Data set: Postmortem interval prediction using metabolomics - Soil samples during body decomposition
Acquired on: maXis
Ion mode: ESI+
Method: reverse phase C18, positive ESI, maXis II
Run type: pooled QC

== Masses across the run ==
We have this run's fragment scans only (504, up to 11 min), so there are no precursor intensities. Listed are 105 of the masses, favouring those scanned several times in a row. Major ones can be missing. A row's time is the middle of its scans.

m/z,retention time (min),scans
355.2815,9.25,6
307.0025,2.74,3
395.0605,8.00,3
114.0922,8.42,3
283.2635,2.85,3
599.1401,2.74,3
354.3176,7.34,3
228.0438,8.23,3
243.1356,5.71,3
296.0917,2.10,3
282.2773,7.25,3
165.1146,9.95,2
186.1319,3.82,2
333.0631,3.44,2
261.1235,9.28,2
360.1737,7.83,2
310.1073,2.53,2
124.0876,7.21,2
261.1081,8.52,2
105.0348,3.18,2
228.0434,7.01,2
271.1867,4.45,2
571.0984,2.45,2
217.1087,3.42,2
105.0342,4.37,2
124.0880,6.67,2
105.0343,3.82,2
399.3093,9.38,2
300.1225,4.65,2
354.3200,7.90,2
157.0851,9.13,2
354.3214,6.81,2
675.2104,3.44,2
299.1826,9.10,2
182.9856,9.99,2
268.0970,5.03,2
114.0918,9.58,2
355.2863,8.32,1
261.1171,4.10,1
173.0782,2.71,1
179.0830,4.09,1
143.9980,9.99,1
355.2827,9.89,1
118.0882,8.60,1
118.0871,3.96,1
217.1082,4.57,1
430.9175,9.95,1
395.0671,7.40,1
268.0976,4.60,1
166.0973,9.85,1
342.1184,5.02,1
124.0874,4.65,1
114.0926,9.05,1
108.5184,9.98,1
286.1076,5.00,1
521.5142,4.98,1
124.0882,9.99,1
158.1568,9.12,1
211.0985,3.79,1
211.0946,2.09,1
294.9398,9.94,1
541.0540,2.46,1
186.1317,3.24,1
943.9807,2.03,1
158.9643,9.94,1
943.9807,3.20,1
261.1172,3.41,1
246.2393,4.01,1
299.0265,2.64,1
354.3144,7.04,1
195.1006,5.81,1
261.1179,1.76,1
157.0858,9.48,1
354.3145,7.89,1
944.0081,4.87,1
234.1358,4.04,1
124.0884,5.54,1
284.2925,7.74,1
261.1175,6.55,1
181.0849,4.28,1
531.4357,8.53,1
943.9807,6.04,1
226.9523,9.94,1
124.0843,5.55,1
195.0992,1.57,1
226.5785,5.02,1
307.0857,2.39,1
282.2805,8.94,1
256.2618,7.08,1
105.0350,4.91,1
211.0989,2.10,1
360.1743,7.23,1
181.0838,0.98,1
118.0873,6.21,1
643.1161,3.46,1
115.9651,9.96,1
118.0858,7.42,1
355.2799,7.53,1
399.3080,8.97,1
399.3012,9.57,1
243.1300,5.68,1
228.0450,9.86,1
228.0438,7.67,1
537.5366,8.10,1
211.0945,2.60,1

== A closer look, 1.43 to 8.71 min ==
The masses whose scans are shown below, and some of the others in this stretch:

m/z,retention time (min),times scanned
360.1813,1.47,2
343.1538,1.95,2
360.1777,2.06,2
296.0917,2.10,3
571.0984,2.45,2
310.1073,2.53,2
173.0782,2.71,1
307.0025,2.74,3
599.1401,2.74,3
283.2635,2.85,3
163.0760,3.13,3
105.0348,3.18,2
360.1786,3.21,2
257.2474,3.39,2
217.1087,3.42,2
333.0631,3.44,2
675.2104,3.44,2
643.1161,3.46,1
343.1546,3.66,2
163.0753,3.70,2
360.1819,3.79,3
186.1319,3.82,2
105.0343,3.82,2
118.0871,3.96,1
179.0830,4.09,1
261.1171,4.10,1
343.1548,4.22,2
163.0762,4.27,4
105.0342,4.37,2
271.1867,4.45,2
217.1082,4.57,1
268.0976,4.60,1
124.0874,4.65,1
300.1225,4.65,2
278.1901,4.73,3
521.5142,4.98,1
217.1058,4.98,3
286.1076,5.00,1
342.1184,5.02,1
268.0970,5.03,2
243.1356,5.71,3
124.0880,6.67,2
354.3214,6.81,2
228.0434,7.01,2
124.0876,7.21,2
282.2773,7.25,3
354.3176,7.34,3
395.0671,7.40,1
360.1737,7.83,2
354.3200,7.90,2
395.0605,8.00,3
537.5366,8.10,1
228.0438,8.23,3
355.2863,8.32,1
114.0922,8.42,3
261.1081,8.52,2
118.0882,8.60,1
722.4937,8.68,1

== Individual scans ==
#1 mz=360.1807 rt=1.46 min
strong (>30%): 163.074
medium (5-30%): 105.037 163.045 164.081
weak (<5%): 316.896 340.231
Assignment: Tentatively Di(propylene glycol) dibenzoate, CC(COCC(C)OC(=O)c1ccccc1)OC(=O)c1ccccc1 (C20H22O5, [M+NH4]+). Likely class: Benzene and substituted derivatives.
Candidates for C20H22O5 [M+NH4]+, with the chance of each:
- Di(propylene glycol) dibenzoate, CC(COCC(C)OC(=O)c1ccccc1)OC(=O)c1ccccc1: 62%
- 2-(2-benzoyloxypropoxy)propyl benzoate, CC(COC(=O)c1ccccc1)OCC(C)OC(=O)c1ccccc1: 14%
- 2-(1-benzoyloxypropan-2-yloxy)propyl benzoate, CC(COC(=O)c1ccccc1)OC(C)COC(=O)c1ccccc1: 6%
- 3-(3-benzoyloxypropoxy)propyl benzoate, O=C(OCCCOCCCOC(=O)c1ccccc1)c1ccccc1: 4%
- none of these: 14%
Peaks:
- m/z 163.074 C10H11O2+

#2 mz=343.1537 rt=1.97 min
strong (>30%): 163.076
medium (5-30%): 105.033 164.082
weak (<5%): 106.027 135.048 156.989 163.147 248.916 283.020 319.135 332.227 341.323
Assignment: Tentatively Di(propylene glycol) dibenzoate, CC(COCC(C)OC(=O)c1ccccc1)OC(=O)c1ccccc1 (C20H22O5, [M+H]+). Likely class: Benzene and substituted derivatives.
Candidates for C20H22O5 [M+H]+, with the chance of each:
- Di(propylene glycol) dibenzoate, CC(COCC(C)OC(=O)c1ccccc1)OC(=O)c1ccccc1: 60%
- 2-(2-benzoyloxypropoxy)propyl benzoate, CC(COC(=O)c1ccccc1)OCC(C)OC(=O)c1ccccc1: 11%
- 3-(3-benzoyloxypropoxy)propyl benzoate, O=C(OCCCOCCCOC(=O)c1ccccc1)c1ccccc1: 10%
- 2-(1-benzoyloxypropan-2-yloxy)propyl benzoate, CC(COC(=O)c1ccccc1)OC(C)COC(=O)c1ccccc1: 9%
- none of these: 10%
Peaks:
- m/z 105.033 C7H5O+
- m/z 163.076 C10H11O2+
- m/z 163.147 C12H19+

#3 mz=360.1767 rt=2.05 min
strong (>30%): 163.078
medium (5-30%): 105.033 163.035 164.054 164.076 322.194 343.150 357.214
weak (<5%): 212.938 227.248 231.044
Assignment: Ion formula probably C20H26NO5+. This scan alone may not settle the call. Much of the strong signal is not assigned to this ion.

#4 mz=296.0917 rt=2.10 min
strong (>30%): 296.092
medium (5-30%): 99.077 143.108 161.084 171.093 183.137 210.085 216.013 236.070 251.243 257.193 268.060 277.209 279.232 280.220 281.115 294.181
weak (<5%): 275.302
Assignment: Precursor loses C2H4 to 268.060, C2H4O2 to 236.070. Low-mass fragments fit 143.108 C8H15O2+. Formula: undetermined. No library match.

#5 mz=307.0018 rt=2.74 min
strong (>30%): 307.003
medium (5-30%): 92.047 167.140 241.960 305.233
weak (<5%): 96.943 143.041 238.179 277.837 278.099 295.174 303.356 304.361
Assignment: Ion formula probably C10H9ClN4NaO2S+. This ion alone may not settle the call.

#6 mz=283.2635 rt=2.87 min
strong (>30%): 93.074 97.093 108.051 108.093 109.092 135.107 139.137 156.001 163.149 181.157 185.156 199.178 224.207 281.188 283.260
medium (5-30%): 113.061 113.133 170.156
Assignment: Ion formula probably C18H35O2+. This scan alone may not settle the call. Much of the strong signal is not assigned to this ion.

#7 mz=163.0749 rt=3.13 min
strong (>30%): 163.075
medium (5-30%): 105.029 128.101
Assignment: Composition C10H11O2+; not identified further. This scan alone may not settle the call.

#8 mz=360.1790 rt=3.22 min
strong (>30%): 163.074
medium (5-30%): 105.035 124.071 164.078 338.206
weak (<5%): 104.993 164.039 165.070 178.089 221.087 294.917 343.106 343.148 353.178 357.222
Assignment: [M+NH4]+ of C20H22O5; probably Di(propylene glycol) dibenzoate, CC(COCC(C)OC(=O)c1ccccc1)OC(=O)c1ccccc1 or a near isomer. Likely class: Benzene and substituted derivatives. This scan alone may not settle the call.
Candidates for C20H22O5 [M+NH4]+, with the chance of each:
- Di(propylene glycol) dibenzoate, CC(COCC(C)OC(=O)c1ccccc1)OC(=O)c1ccccc1: 46%
- 2-(2-benzoyloxypropoxy)propyl benzoate, CC(COC(=O)c1ccccc1)OCC(C)OC(=O)c1ccccc1: 19%
- 2-(1-benzoyloxypropan-2-yloxy)propyl benzoate, CC(COC(=O)c1ccccc1)OC(C)COC(=O)c1ccccc1: 9%
- 3-(3-benzoyloxypropoxy)propyl benzoate, O=C(OCCCOCCCOC(=O)c1ccccc1)c1ccccc1: 8%
- none of these: 18%
Peaks:
- m/z 163.074 C10H11O2+
- m/z 165.070 C13H9+

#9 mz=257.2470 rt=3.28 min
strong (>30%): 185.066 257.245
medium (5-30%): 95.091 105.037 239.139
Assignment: Composition C16H33O2+; not identified further. This scan alone may not settle the call.

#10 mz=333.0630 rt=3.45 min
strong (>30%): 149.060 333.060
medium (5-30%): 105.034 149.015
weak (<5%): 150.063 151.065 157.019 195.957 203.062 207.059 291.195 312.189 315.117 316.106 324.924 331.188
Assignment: Tentatively Sulfadimethoxine, COc1cc(NS(=O)(=O)c2ccc(N)cc2)nc(OC)n1 (C12H14N4O4S, [M+Na]+). Likely class: Benzene and substituted derivatives. This ion alone may not settle the call.
Peaks:
- m/z 105.034 C7H5O+
- m/z 149.060 C9H9O2+
- m/z 333.060 C12H14N4NaO4S+ (precursor)

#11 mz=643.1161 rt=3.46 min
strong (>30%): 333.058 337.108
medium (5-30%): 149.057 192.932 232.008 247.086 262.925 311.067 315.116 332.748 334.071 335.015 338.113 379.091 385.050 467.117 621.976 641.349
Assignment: Formula: undetermined. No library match.

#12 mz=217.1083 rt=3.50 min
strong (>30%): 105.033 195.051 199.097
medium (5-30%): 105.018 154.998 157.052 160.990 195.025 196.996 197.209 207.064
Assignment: Precursor loses H2O to 199.097. Low-mass fragments fit 105.018 C3H5O4+. Formula: undetermined. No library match.

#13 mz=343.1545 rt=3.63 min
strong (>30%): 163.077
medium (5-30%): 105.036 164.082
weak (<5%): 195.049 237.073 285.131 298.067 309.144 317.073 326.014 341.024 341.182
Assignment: Ion formula probably C20H23O5+. This scan alone may not settle the call. Much of the strong signal is not assigned to this ion.

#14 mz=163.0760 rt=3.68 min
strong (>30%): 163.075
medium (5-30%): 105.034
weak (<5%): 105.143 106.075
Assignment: Ion formula probably C10H11O2+. This scan alone may not settle the call.
Candidates, with the chance of each:
- Allyl benzoate, C=CCOC(=O)c1ccccc1 as [M+H]+: 30%
- Benzoylacetone, CC(=O)CC(=O)c1ccccc1 as [M+H]+: 9%
- 3-hydroxypropyl benzoate, O=C(OCCCO)c1ccccc1 as [M+H-H2O]+: 5%
- none of these: 56%
Peaks:
- m/z 105.034 C7H5O+ loss of C3H6O
- m/z 163.075 C10H11O2+ (precursor)

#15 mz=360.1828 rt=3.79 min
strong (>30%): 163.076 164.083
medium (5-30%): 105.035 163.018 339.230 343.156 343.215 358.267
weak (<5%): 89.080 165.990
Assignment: Tentatively Di(propylene glycol) dibenzoate, CC(COCC(C)OC(=O)c1ccccc1)OC(=O)c1ccccc1 (C20H22O5, [M+NH4]+). Likely class: Benzene and substituted derivatives.
Candidates for C20H22O5 [M+NH4]+, with the chance of each:
- Di(propylene glycol) dibenzoate, CC(COCC(C)OC(=O)c1ccccc1)OC(=O)c1ccccc1: 61%
- 2-(2-benzoyloxypropoxy)propyl benzoate, CC(COC(=O)c1ccccc1)OCC(C)OC(=O)c1ccccc1: 14%
- 2-(1-benzoyloxypropan-2-yloxy)propyl benzoate, CC(COC(=O)c1ccccc1)OC(C)COC(=O)c1ccccc1: 6%
- 3-(3-benzoyloxypropoxy)propyl benzoate, O=C(OCCCOCCCOC(=O)c1ccccc1)c1ccccc1: 4%
- none of these: 15%
Peaks:
- m/z 105.035 C7H5O+
- m/z 163.076 C10H11O2+
- m/z 343.156 C20H23O5+ loss of NH3

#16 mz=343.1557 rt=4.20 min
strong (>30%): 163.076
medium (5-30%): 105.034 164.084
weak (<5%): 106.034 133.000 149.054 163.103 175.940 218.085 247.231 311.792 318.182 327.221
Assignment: [M+H]+ of C20H22O5; probably Di(propylene glycol) dibenzoate, CC(COCC(C)OC(=O)c1ccccc1)OC(=O)c1ccccc1 or a near isomer. This scan alone may not settle the call.
Candidates for C20H22O5 [M+H]+, with the chance of each:
- Di(propylene glycol) dibenzoate, CC(COCC(C)OC(=O)c1ccccc1)OC(=O)c1ccccc1: 38%
- 3-(3-benzoyloxypropoxy)propyl benzoate, O=C(OCCCOCCCOC(=O)c1ccccc1)c1ccccc1: 6%
- 2-(2-benzoyloxypropoxy)propyl benzoate, CC(COC(=O)c1ccccc1)OCC(C)OC(=O)c1ccccc1: 6%
- none of these: 50%
Peaks:
- m/z 105.034 C7H5O+
- m/z 163.076 C10H11O2+

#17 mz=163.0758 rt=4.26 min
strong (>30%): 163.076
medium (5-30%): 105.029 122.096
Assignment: Composition C10H11O2+; not identified further. This scan alone may not settle the call.

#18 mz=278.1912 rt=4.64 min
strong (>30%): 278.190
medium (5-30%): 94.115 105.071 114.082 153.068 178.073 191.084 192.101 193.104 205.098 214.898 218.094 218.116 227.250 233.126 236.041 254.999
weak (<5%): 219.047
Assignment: Ion formula probably C20H24N+. This scan alone may not settle the call.

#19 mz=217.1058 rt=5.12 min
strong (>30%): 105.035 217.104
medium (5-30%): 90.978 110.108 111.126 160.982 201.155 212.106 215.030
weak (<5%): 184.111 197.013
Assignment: Formula candidates: C10H17O5+ 0.10. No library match.

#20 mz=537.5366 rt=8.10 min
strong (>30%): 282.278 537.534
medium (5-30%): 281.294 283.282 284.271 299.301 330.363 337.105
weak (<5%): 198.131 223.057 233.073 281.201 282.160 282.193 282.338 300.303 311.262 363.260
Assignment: Formula candidates: C34H69N2O2+ 0.13. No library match.

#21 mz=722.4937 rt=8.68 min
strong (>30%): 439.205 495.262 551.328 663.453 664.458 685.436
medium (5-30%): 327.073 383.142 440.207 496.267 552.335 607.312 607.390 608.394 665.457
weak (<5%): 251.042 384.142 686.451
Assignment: Formula candidates: C37H73NO10P+ 0.17. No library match.

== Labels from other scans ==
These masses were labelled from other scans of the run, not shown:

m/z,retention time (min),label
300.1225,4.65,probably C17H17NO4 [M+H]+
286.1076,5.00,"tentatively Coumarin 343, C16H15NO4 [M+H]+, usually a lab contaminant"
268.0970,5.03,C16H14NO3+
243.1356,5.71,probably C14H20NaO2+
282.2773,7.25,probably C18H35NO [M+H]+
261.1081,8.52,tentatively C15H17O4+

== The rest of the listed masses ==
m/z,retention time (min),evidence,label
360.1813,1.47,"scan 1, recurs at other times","tentatively Di(propylene glycol) dibenzoate, C20H22O5 [M+NH4]+, usually a lab contaminant (perhaps background, or a peak's tail)"
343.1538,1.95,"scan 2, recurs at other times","tentatively Di(propylene glycol) dibenzoate, C20H22O5 [M+H]+, usually a lab contaminant (perhaps background, or a peak's tail)"
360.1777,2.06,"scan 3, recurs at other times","tentatively C20H26NO5+ (the spectrum may be mixed) (perhaps background, or a peak's tail)"
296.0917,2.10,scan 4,no label
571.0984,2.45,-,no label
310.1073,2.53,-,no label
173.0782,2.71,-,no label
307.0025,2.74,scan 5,tentatively C10H9ClN4NaO2S+
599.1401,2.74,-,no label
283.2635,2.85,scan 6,tentatively C18H35O2+ (the spectrum may be mixed)
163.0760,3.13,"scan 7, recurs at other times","probably C10H11O2+ (perhaps background, or a peak's tail)"
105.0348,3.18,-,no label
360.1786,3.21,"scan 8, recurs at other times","likely Di(propylene glycol) dibenzoate or an isomer, C20H22O5 [M+NH4]+, usually a lab contaminant (perhaps background, or a peak's tail)"
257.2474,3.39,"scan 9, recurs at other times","probably C16H33O2+ (perhaps background, or a peak's tail)"
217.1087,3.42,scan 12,no label
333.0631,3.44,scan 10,"tentatively Sulfadimethoxine, C12H14N4O4S [M+Na]+, often an added standard"
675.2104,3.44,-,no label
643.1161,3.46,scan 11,no label
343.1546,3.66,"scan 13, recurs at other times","tentatively C20H23O5+ (the spectrum may be mixed) (perhaps background, or a peak's tail)"
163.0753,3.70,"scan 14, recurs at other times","tentatively C10H11O2+ (perhaps background, or a peak's tail)"
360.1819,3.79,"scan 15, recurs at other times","tentatively Di(propylene glycol) dibenzoate, C20H22O5 [M+NH4]+, usually a lab contaminant (perhaps background, or a peak's tail)"
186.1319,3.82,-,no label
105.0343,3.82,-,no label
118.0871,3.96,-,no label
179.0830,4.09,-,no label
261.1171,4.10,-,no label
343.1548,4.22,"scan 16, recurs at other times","likely Di(propylene glycol) dibenzoate or an isomer, C20H22O5 [M+H]+, usually a lab contaminant (perhaps background, or a peak's tail)"
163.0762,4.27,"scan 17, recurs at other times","probably C10H11O2+ (perhaps background, or a peak's tail)"
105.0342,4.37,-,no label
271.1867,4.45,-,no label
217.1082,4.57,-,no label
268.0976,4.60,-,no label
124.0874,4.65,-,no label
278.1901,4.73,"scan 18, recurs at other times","tentatively C20H24N+ (perhaps background, or a peak's tail)"
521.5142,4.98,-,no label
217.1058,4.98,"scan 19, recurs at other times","no label (perhaps background, or a peak's tail)"
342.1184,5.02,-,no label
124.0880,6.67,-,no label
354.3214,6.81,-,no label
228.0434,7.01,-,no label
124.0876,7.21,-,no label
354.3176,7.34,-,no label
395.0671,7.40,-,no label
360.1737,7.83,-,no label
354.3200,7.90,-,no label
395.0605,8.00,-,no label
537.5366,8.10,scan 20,no label
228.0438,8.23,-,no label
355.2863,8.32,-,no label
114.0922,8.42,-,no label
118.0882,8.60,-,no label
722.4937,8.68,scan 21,no label